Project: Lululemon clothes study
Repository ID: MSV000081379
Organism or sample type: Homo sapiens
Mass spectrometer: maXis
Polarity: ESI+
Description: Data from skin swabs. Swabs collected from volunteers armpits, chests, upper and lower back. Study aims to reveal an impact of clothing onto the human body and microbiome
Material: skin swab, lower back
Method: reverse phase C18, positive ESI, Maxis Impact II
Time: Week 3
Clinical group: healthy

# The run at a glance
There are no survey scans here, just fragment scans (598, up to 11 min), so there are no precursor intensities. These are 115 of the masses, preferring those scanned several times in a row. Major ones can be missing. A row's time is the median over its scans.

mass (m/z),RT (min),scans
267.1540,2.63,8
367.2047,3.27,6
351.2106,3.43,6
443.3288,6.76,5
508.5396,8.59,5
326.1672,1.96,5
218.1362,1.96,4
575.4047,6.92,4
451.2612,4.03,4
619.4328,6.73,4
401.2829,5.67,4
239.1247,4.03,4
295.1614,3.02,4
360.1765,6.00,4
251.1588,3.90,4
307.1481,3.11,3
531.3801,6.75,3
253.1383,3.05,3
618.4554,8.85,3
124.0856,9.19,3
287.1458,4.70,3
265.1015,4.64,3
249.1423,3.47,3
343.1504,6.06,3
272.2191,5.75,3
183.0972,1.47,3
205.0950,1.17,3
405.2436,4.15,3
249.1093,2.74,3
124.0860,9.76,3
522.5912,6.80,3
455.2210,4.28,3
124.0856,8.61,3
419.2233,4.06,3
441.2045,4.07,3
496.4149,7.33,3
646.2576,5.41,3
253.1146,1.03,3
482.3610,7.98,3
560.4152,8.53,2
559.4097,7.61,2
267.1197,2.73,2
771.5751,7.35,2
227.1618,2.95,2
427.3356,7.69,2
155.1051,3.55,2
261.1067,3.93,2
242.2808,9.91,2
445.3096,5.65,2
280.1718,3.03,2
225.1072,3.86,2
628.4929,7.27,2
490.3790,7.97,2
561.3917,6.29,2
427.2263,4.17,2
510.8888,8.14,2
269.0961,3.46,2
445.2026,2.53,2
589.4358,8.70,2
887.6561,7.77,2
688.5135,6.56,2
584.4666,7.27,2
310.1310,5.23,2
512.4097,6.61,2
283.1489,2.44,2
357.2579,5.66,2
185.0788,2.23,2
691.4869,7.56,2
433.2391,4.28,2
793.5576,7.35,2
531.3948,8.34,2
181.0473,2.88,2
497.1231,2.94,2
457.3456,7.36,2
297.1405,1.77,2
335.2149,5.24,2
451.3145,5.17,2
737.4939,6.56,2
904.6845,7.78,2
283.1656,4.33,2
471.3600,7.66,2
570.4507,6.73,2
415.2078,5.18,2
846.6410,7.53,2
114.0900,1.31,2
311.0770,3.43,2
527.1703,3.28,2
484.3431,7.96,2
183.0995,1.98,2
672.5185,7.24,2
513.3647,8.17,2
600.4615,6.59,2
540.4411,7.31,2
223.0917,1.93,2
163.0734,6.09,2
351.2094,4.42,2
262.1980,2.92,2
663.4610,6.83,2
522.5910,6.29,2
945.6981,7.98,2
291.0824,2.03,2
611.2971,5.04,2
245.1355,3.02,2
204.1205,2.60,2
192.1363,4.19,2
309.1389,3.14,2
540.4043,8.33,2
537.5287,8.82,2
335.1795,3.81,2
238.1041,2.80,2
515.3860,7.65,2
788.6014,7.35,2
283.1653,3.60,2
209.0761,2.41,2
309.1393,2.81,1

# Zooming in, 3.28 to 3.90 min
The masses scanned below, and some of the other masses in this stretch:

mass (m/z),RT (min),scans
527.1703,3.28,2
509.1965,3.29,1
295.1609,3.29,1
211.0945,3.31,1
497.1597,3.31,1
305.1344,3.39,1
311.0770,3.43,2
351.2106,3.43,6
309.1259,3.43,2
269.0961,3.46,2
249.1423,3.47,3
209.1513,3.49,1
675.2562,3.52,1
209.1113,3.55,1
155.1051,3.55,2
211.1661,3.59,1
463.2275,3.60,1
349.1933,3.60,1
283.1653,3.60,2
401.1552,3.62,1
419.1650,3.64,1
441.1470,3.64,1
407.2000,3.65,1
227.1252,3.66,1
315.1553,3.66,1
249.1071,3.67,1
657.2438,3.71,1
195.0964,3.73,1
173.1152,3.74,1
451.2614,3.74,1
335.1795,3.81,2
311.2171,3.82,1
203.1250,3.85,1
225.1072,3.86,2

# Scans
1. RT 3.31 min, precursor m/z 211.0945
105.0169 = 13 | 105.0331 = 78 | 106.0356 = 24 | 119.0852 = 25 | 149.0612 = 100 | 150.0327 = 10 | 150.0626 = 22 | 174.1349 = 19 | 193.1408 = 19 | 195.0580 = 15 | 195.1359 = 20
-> [M+H]+ of C11H14O4; best candidate, uncertain: 2-(2-Hydroxyethoxy)ethyl benzoate, O=C(OCCOCCO)c1ccccc1. (p = 0.70). Likely class: Benzene and substituted derivatives. This scan alone may not settle the call.
Fragment ions:
  105.0169 = C3H5O4+
  105.0331 = C7H5O+
  119.0852 = C9H11+ (C2H4O4 lost)
  149.0612 = C9H9O2+ (C2H6O2 lost)
Ranked candidates for C11H14O4 [M+H]+:
  2-(2-Hydroxyethoxy)ethyl benzoate, O=C(OCCOCCO)c1ccccc1 (0.70)
  something else (0.30)

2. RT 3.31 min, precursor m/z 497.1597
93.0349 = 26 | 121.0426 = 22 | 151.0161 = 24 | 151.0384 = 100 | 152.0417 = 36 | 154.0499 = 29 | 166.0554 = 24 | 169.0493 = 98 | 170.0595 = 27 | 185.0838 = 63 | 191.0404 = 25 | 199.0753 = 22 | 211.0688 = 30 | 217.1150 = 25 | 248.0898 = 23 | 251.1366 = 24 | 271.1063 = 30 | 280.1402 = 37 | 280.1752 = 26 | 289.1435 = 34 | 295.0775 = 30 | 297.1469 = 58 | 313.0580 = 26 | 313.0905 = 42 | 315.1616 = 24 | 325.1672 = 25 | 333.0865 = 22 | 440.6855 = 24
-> Ion C23H29O12+, likely [M+H]+ of C23H28O12; structure open. This scan alone may not settle the call. (p = 0.71).
Fragment ions:
  93.0349 = C6H5O+
  151.0384 = C8H7O3+
  169.0493 = C8H9O4+
  199.0753 = C13H11O2+
  289.1435 = C17H21O4+
  297.1469 = C19H21O3+
  313.0580 = C13H13O9+
  313.0905 = C14H17O8+
  325.1672 = C17H25O6+
Ranked candidates for C23H28O12 [M+H]+:
  COc1cc(C(=O)OCC2OC(Oc3cc(OC)c(OC)c(OC)c3)C(O)C(O)C2O)ccc1O (0.11)
  something else (0.89)

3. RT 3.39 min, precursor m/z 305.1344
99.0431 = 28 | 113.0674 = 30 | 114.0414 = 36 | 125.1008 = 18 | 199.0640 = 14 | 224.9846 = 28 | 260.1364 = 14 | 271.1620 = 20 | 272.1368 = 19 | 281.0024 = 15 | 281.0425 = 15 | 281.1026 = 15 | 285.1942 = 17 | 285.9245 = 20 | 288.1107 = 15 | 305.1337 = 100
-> Ion formula probably C15H22NaO5+. This ion alone may not settle the call. Some main peaks are unassigned, so the spectrum may be mixed.

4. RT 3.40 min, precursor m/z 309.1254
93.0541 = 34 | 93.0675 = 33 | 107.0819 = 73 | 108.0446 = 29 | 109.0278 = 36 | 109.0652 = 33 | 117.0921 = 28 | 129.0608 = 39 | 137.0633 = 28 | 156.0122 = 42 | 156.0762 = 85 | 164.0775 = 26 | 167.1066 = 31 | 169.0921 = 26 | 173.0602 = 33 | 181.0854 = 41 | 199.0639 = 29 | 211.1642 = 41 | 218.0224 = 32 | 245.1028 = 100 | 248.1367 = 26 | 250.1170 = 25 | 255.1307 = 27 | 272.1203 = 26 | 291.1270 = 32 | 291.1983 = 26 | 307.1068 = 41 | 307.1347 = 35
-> Neutral losses: C6H12O6 to 129.0608. Small ions: 93.0541 C3H9O3+.

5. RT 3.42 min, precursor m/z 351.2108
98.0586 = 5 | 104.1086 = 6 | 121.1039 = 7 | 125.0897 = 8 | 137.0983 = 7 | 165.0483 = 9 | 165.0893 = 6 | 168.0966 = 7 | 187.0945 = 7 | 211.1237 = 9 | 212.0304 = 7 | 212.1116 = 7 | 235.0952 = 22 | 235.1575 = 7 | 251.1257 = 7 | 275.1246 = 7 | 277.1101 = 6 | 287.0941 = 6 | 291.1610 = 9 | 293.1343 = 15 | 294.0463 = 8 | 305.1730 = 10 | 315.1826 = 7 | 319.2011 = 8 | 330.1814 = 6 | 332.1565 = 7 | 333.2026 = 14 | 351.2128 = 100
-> Neutral losses: H2O to 333.2026. Small ions: 104.1086 C5H14NO+. Often a marker: 104.1086 (choline); isomers are possible.

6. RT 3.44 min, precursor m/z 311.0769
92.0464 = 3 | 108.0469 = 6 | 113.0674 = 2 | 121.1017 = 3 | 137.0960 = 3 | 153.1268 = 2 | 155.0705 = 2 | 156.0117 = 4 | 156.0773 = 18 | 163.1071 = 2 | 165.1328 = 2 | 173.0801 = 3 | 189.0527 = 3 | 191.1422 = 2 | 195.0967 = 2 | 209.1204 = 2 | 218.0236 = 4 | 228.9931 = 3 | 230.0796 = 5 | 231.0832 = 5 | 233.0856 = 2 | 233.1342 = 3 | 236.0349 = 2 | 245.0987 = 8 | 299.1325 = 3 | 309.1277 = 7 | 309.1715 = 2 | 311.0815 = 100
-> Likely Sulfadimethoxine, COc1cc(NS(=O)(=O)c2ccc(N)cc2)nc(OC)n1 or a close isomer (C12H14N4O4S, [M+H]+). This scan alone may not settle the call. (p = 0.78).
Fragment ions:
  108.0469 = C3H10NOS+
  121.1017 = C9H13+
  137.0960 = C9H13O+
  155.0705 = C8H11O3+
  156.0117 = C6H6NO2S+
  156.0773 = C6H10N3O2+
  173.0801 = C8H13O4+
  195.0967 = C10H15N2S+
  218.0236 = C6H8N3O4S+ (C6H7N lost)
  233.0856 = C11H13N4S+ (CH2O4 lost)
  236.0349 = C11H10NO3S+ (CH5N3O lost)
  311.0815 = C12H15N4O4S+ (precursor)
Ranked candidates for C12H14N4O4S [M+H]+:
  Sulfadimethoxine, COc1cc(NS(=O)(=O)c2ccc(N)cc2)nc(OC)n1 (0.37)
  sulphamoprine, COc1cc(OC)nc(NS(=O)(=O)c2ccc(N)cc2)n1 (0.23)
  Sulfadoxine, COc1ncnc(NS(=O)(=O)c2ccc(N)cc2)c1OC (0.05)
  something else (0.35)

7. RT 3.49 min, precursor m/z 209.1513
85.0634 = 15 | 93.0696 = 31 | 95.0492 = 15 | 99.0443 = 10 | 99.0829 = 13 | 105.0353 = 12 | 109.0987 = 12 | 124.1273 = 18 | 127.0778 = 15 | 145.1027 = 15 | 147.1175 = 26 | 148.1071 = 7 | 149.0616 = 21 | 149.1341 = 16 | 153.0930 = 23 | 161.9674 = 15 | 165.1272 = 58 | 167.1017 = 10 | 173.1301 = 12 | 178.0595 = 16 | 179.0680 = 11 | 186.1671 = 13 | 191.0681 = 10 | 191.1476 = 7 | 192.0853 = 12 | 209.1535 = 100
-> Composition C13H21O2+; not identified further. This scan alone may not settle the call.

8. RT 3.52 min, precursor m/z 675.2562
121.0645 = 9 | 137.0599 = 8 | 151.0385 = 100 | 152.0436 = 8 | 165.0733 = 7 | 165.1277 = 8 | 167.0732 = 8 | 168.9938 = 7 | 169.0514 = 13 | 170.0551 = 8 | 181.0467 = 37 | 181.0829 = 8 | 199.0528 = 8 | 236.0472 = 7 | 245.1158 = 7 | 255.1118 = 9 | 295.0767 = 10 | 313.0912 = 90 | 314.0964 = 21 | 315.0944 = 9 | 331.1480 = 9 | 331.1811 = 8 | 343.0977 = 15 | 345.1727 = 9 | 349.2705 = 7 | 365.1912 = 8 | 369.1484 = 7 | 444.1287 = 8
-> Ion C34H43O14+, likely [M+H]+ of C34H42O14; structure open. This scan alone may not settle the call. (p = 0.77).
Fragment ions:
  121.0645 = C8H9O+
  137.0599 = C8H9O2+
  151.0385 = C8H7O3+
  165.1277 = C11H17O+
  169.0514 = C8H9O4+
  245.1158 = C15H17O3+
  295.0767 = C21H11O2+
  313.0912 = C14H17O8+
  331.1480 = C26H19+
  343.0977 = C22H15O4+
  349.2705 = C22H37O3+
  365.1912 = C27H25O+
  369.1484 = C25H21O3+
Ranked candidates for C34H42O14 [M+H]+:
  COc1cc(CC(CO)C(CO)Cc2ccc(OC3OC(COC(=O)c4ccc(O)c(OC)c4)C(O)C(O)C3O)c(OC)c2)ccc1O (0.32)
  something else (0.68)

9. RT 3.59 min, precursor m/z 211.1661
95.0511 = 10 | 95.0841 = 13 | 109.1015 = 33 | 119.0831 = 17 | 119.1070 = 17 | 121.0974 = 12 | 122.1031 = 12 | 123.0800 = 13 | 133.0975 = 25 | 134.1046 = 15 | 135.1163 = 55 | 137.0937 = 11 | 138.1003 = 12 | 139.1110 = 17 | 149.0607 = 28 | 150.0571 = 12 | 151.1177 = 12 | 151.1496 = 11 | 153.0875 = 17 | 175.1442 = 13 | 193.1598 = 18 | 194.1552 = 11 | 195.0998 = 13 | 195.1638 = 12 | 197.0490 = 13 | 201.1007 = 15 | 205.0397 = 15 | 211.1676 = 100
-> Neutral losses: 2 H2O to 175.1442. Small ions: 119.1070 C6H15O2+.

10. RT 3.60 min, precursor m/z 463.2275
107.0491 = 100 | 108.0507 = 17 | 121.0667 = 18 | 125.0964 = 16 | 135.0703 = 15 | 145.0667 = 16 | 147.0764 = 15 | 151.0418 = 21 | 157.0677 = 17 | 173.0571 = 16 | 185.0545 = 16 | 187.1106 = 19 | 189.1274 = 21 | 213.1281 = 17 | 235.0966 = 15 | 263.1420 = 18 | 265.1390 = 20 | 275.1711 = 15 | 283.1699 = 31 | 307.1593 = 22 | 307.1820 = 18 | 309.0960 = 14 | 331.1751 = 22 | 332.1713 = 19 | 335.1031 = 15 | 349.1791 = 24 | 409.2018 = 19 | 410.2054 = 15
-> [M+H]+ of C25H34O8; a weak lead is OCC1OC(OC(CCCCc2ccc(O)cc2)CCc2ccc(O)cc2)C(O)C(O)C1O or something close to it. This scan alone may not settle the call. (p = 0.52).
Fragment ions:
  107.0491 = C7H7O+
  121.0667 = C8H9O+
  125.0964 = C8H13O+
  145.0667 = C10H9O+
  187.1106 = C13H15O+
  189.1274 = C13H17O+
  213.1281 = C15H17O+
  235.0966 = C13H15O4+
  283.1699 = C19H23O2+
  309.0960 = C15H17O7+
  331.1751 = C16H27O7+
  349.1791 = C23H25O3+
  409.2018 = C25H29O5+ (3 H2O lost)
Ranked candidates for C25H34O8 [M+H]+:
  OCC1OC(OC(CCCCc2ccc(O)cc2)CCc2ccc(O)cc2)C(O)C(O)C1O (0.22)
  something else (0.78)

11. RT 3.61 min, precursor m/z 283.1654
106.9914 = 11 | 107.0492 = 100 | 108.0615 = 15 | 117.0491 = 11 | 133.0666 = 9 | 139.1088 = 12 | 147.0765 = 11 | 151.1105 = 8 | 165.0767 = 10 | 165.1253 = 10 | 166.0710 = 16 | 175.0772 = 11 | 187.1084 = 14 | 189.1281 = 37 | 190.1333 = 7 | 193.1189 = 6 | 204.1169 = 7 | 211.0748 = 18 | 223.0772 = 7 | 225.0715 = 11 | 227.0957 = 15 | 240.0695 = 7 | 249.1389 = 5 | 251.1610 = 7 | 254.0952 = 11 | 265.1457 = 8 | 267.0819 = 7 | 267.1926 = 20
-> Ion formula probably C19H23O2+. This scan alone may not settle the call. (p = 0.81).
Fragment ions:
  107.0492 = C7H7O+
  133.0666 = C9H9O+
  151.1105 = C10H15O+
  175.0772 = C11H11O2+
  189.1281 = C13H17O+ (C6H6O lost)
  211.0748 = C14H11O2+ (C5H12 lost)

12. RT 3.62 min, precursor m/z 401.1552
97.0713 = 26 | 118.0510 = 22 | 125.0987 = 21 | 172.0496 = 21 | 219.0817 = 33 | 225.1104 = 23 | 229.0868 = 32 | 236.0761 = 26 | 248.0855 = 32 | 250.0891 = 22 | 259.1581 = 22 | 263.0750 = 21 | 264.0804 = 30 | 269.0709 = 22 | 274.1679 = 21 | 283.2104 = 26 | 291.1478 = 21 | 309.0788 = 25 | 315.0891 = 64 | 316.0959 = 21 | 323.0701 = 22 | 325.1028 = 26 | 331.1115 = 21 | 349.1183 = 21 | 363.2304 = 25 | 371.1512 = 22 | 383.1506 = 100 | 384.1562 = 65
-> Ion formula probably C22H25O7+. This scan alone may not settle the call. Some main peaks are unassigned, so the spectrum may be mixed.

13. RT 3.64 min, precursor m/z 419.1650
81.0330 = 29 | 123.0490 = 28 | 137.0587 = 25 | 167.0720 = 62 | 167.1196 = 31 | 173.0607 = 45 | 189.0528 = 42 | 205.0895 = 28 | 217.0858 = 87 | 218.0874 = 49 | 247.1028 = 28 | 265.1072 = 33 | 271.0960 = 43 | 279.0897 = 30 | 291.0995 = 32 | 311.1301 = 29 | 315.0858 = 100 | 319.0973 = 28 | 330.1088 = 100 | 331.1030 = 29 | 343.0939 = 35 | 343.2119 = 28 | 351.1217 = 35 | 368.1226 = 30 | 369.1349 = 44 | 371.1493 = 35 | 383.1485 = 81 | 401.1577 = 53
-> [M+H]+ of C22H26O8; best candidate, uncertain: syringaresinol, COc1cc(C2OCC3C(c4cc(OC)c(O)c(OC)c4)OCC23)cc(OC)c1O. (p = 0.58).
Fragment ions:
  81.0330 = C5H5O+
  137.0587 = C8H9O2+
  167.0720 = C9H11O3+
  173.0607 = C11H9O2+
  189.0528 = C11H9O3+
  217.0858 = C13H13O3+
  265.1072 = C14H17O5+
  271.0960 = C16H15O4+
  279.0897 = C14H15O6+
  291.0995 = C19H15O3+
  311.1301 = C19H19O4+
  315.0858 = C17H15O6+
  319.0973 = C20H15O4+
  351.1217 = C21H19O5+
  369.1349 = C21H21O6+
  371.1493 = C21H23O6+ (CH4O2 lost)
  383.1485 = C22H23O6+ (2 H2O lost)
  401.1577 = C22H25O7+ (H2O lost)
Ranked candidates for C22H26O8 [M+H]+:
  syringaresinol, COc1cc(C2OCC3C(c4cc(OC)c(O)c(OC)c4)OCC23)cc(OC)c1O (0.58)
  something else (0.42)

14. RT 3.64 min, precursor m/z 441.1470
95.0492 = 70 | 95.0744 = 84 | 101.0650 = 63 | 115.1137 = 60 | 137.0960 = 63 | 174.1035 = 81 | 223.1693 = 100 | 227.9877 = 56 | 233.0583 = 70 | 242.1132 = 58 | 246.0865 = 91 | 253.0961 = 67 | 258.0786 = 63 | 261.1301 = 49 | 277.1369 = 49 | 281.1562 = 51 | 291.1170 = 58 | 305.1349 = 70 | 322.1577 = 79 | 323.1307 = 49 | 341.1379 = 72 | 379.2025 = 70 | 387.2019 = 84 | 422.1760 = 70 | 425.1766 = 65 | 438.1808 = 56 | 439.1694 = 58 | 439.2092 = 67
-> Elutes with scan 13, and together they fit one molecule, C22H26O8, as [M+H]+ there and [M+Na]+ here. That would make the ion C22H26NaO8+.

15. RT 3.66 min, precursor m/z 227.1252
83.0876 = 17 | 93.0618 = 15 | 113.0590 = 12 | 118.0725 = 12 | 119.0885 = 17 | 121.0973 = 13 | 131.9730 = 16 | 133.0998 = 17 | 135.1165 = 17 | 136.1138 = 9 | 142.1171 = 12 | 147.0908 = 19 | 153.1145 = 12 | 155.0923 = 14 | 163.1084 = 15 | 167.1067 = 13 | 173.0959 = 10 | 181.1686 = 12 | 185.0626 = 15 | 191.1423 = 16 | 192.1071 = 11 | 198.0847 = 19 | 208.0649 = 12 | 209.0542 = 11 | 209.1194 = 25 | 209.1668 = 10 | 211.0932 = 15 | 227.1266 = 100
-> Ion formula probably C12H19O4+. This scan alone may not settle the call. Some main peaks are unassigned, so the spectrum may be mixed.

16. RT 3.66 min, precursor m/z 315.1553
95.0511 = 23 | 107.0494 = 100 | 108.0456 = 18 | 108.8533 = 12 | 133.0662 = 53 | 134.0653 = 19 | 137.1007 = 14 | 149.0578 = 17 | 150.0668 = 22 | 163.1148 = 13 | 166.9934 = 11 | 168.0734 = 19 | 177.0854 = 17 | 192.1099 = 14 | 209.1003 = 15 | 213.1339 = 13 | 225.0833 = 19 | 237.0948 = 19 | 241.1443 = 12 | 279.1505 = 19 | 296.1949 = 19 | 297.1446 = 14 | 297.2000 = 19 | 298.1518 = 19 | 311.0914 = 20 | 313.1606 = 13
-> Composition C19H23O4+; not identified further. This scan alone may not settle the call. Some main peaks are unassigned, so the spectrum may be mixed.

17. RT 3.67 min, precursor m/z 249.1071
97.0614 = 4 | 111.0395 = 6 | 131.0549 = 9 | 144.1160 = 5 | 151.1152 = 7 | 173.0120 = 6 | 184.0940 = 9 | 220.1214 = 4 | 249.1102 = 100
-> Ion formula probably C12H18NaO4+. This ion alone may not settle the call.

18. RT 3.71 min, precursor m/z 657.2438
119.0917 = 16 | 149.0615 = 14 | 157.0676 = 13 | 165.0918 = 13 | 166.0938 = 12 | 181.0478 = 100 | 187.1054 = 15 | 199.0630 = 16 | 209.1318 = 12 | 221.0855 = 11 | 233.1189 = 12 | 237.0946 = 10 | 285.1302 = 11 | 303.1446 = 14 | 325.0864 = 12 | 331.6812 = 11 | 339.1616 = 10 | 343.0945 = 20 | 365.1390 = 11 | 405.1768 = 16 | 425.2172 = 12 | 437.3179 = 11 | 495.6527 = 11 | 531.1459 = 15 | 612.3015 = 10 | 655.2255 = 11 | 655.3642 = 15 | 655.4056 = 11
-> No annotation.

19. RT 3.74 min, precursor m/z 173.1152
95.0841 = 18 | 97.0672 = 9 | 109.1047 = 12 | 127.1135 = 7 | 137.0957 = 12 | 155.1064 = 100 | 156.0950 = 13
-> Ion formula probably C9H17O3+. This scan alone may not settle the call. (p = 0.52).
Fragment ions:
  95.0841 = C7H11+ (C2H6O3 lost)
  127.1135 = C8H15O+ (CH2O2 lost)
  137.0957 = C9H13O+ (2 H2O lost)
  155.1064 = C9H15O2+ (H2O lost)
Ranked candidates for C9H16O3 [M+H]+:
  4-oxononanoic acid, CCCCCC(=O)CCC(=O)O (0.09)
  6-(2-hydroxybutyl)oxan-2-one, CCC(O)CC1CCCC(=O)O1 (0.03)
  something else (0.88)

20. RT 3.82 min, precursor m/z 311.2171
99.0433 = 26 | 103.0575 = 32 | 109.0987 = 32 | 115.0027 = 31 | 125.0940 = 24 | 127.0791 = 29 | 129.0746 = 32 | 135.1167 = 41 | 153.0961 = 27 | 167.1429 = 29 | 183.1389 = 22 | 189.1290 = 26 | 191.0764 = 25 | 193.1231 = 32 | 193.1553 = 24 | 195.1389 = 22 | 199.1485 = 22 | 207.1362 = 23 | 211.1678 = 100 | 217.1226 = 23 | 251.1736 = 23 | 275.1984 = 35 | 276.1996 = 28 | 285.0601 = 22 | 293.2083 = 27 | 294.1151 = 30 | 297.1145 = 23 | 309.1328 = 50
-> Neutral losses: H2O to 293.2083, 2 H2O to 275.1984.

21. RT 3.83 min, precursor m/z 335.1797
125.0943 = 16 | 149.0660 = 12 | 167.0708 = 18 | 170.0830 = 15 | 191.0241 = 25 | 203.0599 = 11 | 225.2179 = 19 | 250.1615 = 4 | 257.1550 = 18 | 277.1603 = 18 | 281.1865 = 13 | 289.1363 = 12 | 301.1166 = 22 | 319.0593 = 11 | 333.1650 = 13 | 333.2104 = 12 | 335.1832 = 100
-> Ion formula probably C17H28NaO5+. This ion alone may not settle the call.

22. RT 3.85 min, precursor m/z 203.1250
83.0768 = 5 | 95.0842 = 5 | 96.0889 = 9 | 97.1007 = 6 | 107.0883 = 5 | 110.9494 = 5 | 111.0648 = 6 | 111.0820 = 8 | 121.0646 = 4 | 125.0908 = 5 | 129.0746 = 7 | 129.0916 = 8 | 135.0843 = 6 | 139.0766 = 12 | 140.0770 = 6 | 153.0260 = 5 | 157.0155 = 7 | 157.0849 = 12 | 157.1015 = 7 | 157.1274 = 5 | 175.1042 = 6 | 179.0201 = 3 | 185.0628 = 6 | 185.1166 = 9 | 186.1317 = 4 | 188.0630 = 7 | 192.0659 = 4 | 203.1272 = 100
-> Composition C10H19O4+; not identified further. This scan alone may not settle the call.

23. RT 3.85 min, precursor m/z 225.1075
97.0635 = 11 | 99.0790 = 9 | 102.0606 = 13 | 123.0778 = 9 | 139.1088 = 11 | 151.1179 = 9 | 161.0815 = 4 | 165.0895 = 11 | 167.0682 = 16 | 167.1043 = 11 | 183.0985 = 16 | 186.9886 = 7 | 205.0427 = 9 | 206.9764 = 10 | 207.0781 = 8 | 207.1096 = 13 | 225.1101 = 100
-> Ion formula probably C10H18NaO4+. This ion alone may not settle the call. (p = 0.73).
Fragment ions:
  99.0790 = C6H11O+
  123.0778 = C6H12NaO+
  139.1088 = C7H16NaO+ (C3H2O3 lost)
  161.0815 = C7H13O4+ (C3H5Na lost)
  165.0895 = C8H14NaO2+ (C2H4O2 lost)
  167.0682 = C7H12NaO3+ (C3H6O lost)
  167.1043 = C8H16NaO2+ (C2H2O2 lost)
  183.0985 = C8H16NaO3+ (C2H2O lost)
  225.1101 = C10H18NaO4+ (precursor)

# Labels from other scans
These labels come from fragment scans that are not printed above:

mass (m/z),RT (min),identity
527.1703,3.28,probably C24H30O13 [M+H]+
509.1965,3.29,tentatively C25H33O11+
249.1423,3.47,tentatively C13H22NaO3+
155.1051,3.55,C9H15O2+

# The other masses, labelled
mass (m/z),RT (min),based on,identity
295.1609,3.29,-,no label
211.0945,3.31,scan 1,"tentatively 2-(2-Hydroxyethoxy)ethyl benzoate, C11H14O4 [M+H]+, usually a lab contaminant"
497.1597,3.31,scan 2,probably C23H28O12 [M+H]+
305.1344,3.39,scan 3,tentatively C15H22NaO5+ (the spectrum may be mixed)
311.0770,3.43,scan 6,"likely Sulfadimethoxine or an isomer, C12H14N4O4S [M+H]+, often an added standard"
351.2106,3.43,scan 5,no label
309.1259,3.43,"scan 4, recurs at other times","no label (perhaps background, or a peak's tail)"
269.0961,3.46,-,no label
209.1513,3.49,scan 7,probably C13H21O2+
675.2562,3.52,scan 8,probably C34H42O14 [M+H]+
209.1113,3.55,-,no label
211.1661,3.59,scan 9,no label
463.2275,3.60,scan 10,"tentatively OCC1OC(OC(CCCCc2ccc(O)cc2)CCc2ccc(O)cc2)C(O)C(O)C1O or an isomer, C25H34O8 [M+H]+"
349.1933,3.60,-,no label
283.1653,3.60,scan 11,tentatively C19H23O2+
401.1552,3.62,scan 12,tentatively C22H25O7+ (the spectrum may be mixed)
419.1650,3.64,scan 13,"tentatively syringaresinol, C22H26O8 [M+H]+"
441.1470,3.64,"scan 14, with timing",probably [M+Na]+ of the molecule that gives 419.1650 (tentatively syringaresinol)
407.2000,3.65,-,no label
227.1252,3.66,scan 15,tentatively C12H19O4+ (the spectrum may be mixed)
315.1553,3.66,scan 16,probably C19H23O4+ (the spectrum may be mixed)
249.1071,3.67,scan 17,tentatively C12H18NaO4+
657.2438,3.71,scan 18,no label
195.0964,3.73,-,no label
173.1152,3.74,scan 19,tentatively C9H17O3+
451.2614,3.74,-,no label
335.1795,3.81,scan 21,tentatively C17H28NaO5+
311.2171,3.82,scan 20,no label
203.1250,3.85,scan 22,probably C10H19O4+
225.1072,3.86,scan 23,tentatively C10H18NaO4+

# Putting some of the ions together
- At 3.64 min, 2 masses probably come from one molecule, tentatively syringaresinol (C22H26O8): 419.1650 [M+H]+ and 441.1470 [M+Na]+.